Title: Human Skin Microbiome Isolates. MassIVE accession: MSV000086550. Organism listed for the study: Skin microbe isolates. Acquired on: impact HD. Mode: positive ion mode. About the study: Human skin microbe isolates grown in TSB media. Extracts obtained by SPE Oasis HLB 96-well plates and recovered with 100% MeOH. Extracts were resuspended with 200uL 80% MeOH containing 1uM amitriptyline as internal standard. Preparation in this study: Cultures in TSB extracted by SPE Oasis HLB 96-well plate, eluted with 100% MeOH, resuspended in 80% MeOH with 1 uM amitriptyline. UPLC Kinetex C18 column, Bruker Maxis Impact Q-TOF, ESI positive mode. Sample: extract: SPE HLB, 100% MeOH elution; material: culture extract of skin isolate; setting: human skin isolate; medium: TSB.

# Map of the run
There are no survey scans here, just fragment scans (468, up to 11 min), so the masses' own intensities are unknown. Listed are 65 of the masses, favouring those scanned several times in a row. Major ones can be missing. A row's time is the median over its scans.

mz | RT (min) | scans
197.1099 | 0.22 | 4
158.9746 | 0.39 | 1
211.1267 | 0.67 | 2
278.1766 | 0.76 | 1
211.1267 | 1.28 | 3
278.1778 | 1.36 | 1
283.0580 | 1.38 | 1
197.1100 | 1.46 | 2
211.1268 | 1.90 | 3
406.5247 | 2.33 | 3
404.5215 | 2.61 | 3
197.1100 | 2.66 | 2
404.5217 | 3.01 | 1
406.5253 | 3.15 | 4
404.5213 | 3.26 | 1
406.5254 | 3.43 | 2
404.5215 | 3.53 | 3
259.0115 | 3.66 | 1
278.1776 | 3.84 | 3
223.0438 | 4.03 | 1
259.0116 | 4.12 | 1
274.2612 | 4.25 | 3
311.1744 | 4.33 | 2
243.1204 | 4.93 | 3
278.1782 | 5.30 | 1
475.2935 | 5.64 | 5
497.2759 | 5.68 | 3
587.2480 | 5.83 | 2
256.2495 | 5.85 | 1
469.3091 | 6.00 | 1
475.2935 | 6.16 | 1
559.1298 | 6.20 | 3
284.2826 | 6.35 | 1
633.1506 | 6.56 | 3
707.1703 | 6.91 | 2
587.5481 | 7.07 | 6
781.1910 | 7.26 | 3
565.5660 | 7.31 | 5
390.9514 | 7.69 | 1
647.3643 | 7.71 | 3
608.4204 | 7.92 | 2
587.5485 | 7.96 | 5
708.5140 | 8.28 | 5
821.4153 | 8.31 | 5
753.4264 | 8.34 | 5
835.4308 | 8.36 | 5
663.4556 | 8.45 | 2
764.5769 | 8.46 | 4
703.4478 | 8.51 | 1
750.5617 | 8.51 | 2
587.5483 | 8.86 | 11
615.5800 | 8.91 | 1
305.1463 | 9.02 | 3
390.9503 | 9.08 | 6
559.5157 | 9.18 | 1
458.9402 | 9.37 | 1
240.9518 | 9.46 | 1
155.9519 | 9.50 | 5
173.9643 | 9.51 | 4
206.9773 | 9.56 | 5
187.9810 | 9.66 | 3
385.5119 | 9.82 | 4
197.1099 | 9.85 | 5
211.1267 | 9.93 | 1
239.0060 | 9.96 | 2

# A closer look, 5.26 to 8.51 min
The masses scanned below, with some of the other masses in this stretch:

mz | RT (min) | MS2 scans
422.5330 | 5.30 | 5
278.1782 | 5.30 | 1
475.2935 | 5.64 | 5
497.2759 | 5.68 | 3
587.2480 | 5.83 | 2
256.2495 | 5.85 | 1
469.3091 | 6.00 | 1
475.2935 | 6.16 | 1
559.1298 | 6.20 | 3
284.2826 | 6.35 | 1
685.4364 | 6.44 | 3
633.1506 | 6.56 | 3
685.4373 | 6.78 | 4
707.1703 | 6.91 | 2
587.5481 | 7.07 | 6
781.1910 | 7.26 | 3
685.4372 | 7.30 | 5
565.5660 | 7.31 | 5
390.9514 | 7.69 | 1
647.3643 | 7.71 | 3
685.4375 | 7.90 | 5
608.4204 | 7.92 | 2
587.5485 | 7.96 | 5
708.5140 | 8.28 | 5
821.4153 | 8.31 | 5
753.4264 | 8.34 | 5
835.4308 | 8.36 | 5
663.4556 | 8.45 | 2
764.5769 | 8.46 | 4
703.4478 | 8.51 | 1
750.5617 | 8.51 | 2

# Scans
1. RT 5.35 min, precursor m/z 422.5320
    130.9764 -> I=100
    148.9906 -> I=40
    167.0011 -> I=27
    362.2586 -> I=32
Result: Reads as inorganic or metal-containing ion. A better scan would help confirm this.

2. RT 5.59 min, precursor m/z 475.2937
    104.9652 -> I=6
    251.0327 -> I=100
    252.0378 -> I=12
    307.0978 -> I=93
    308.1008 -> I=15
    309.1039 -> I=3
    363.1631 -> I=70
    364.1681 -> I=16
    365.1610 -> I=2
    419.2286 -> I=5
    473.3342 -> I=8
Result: Ion formula probably C26H35N8O+. Another ion of the same compound would help confirm this. Some main peaks are unassigned, so the spectrum may be mixed.

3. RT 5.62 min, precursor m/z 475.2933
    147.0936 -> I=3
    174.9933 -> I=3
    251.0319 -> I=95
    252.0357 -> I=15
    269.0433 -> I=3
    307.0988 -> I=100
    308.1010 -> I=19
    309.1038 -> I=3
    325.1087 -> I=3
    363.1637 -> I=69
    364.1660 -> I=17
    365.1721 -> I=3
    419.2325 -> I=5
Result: Ion formula probably C26H35N8O+. Another ion of the same compound would help confirm this. Some main peaks are unassigned, so the spectrum may be mixed.

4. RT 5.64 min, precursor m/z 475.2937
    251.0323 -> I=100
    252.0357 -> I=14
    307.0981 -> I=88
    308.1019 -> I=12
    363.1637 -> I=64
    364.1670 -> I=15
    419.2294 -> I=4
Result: Ion formula probably C26H35N8O+. Another ion of the same compound would help confirm this. Some main peaks are unassigned, so the spectrum may be mixed.

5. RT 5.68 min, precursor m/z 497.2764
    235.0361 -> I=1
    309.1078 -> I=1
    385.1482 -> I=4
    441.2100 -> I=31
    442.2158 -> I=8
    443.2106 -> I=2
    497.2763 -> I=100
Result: Ion formula probably C26H34N8NaO+. A better scan would help confirm this.

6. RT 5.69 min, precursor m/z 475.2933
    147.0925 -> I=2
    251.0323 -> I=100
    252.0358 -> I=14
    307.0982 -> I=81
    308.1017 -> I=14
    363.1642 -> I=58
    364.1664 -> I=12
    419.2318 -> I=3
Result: Ion formula probably C26H35N8O+. Another ion of the same compound would help confirm this. Some main peaks are unassigned, so the spectrum may be mixed.

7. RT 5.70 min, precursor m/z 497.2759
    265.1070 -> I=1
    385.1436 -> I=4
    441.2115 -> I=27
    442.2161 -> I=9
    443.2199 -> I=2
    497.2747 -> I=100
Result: Ion formula probably C26H34N8NaO+. A better scan would help confirm this.
Assigned peaks:
- 441.2115 = C22H26N8NaO+ loss of C4H8
- 497.2747 = C26H34N8NaO+ (precursor)

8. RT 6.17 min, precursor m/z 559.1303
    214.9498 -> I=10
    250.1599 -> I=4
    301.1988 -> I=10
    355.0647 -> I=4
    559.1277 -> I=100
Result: Ion formula probably C26H25ClN6NaO3S+. A better scan would help confirm this.
Structure candidates for C26H25ClN6O3S [M+Na]+, most likely first:
- N#CCCN(C1CCCC1)S(=O)(=O)c1ccc(Nc2ncc3c(n2)-c2ccc(Cl)cc2NC(=O)C3)cc1 0.08
- [C-]#[N+]CCN(C1CCCC1)S(=O)(=O)c1ccc(Nc2ncc3c(n2)-c2ccc(Cl)cc2NC(=O)C3)cc1 0.03
- something else 0.89

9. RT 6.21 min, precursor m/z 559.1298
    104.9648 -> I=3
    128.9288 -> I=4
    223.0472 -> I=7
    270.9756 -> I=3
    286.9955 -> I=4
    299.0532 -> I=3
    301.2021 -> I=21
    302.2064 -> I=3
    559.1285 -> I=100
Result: Ion formula probably C26H25ClN6NaO3S+. A better scan would help confirm this.

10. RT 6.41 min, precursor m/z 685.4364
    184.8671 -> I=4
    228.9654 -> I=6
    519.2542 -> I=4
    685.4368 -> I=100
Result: Ion formula probably C42H63NaO4P+. A better scan would help confirm this.

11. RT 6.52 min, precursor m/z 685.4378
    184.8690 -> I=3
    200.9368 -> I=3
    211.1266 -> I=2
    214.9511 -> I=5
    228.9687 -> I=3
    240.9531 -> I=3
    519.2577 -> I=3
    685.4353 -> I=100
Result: Ion formula probably C42H63NaO4P+. A better scan would help confirm this.

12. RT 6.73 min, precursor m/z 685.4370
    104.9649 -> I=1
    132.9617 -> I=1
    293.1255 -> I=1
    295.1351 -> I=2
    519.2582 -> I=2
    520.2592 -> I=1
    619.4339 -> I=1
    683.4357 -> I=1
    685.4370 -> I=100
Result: Ion formula probably C42H63NaO4P+. A better scan would help confirm this.

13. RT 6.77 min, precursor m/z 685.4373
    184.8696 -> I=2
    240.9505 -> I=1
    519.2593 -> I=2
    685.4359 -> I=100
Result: Ion formula probably C42H63NaO4P+. A better scan would help confirm this.

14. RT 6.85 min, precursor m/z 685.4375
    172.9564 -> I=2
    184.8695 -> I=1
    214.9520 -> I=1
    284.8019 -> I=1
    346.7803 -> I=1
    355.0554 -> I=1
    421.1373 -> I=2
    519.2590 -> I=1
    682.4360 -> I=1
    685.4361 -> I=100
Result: Ion formula probably C42H63NaO4P+. Another ion of the same compound would help confirm this.

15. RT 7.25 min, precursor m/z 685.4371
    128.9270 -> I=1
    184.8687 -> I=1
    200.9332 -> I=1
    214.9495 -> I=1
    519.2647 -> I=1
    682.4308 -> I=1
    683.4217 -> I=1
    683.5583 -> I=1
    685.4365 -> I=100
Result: Ion formula probably C37H67O7P2+. A better scan would help confirm this.

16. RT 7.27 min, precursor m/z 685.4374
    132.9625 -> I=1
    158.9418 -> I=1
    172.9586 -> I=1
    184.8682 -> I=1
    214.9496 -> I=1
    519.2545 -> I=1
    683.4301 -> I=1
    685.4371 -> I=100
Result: Ion formula probably C37H67O7P2+. A better scan would help confirm this.

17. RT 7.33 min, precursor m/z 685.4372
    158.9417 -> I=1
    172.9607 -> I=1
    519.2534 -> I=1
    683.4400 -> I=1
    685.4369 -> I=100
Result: Ion formula C42H63NaO4P+; adduct and structure open. Another ion of the same compound would help confirm this.

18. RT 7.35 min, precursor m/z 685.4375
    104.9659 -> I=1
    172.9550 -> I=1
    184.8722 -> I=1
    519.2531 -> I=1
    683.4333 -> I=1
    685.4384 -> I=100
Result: Ion formula C42H63NaO4P+; adduct and structure open. Another ion of the same compound would help confirm this.

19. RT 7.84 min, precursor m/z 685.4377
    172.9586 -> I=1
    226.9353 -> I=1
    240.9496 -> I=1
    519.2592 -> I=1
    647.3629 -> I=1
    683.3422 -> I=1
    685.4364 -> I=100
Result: Ion formula C42H63NaO4P+; adduct and structure open. Another ion of the same compound would help confirm this.

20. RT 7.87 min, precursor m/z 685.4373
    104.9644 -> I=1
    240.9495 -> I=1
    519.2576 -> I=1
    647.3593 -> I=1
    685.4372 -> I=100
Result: Ion formula C42H63NaO4P+; adduct and structure open. Another ion of the same compound would help confirm this.

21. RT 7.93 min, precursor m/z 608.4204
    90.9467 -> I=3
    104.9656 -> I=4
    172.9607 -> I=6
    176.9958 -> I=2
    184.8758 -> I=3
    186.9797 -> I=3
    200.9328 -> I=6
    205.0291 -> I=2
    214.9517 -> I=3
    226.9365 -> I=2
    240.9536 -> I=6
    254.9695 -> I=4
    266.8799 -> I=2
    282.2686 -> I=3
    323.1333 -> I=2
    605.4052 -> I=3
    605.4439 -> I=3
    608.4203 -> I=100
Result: Ion formula probably C31H64NO6P2+. A better scan would help confirm this.

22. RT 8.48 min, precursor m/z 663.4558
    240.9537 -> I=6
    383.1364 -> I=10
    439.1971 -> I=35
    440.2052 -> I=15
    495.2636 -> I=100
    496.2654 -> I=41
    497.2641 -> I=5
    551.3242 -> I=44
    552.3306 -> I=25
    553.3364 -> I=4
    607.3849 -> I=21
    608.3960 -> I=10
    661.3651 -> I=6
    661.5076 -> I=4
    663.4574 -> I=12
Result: Ion formula C42H64O4P+; adduct and structure open. A better scan would help confirm this.

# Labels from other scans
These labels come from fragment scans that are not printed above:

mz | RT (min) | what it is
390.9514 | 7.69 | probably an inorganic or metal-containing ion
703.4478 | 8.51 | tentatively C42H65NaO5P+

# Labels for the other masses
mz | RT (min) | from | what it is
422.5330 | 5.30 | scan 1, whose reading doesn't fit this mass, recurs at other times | unlabelled (perhaps background, or a peak's tail)
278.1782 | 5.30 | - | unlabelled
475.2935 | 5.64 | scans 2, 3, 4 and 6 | tentatively C26H35N8O+ (the spectrum may be mixed)
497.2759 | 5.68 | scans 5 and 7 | tentatively C26H34N8NaO+
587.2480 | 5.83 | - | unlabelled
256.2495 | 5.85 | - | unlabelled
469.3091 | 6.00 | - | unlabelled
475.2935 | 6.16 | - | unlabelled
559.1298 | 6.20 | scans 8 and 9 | tentatively C26H25ClN6NaO3S+
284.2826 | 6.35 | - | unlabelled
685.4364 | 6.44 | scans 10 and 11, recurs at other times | tentatively C42H63NaO4P+ (perhaps background, or a peak's tail)
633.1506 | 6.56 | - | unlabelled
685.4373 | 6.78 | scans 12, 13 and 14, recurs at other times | tentatively C42H63NaO4P+ (perhaps background, or a peak's tail)
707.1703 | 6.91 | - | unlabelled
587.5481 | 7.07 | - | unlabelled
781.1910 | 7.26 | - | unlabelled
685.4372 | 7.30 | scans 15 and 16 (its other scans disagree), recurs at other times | tentatively C37H67O7P2+ (perhaps background, or a peak's tail)
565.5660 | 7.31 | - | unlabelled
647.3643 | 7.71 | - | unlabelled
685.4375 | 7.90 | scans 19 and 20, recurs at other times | probably C42H63NaO4P+ (perhaps background, or a peak's tail)
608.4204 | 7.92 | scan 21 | tentatively C31H64NO6P2+
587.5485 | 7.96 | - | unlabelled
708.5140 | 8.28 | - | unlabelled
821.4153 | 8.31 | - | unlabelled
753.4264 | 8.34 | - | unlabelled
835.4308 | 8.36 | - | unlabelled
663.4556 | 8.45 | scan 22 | probably C42H64O4P+
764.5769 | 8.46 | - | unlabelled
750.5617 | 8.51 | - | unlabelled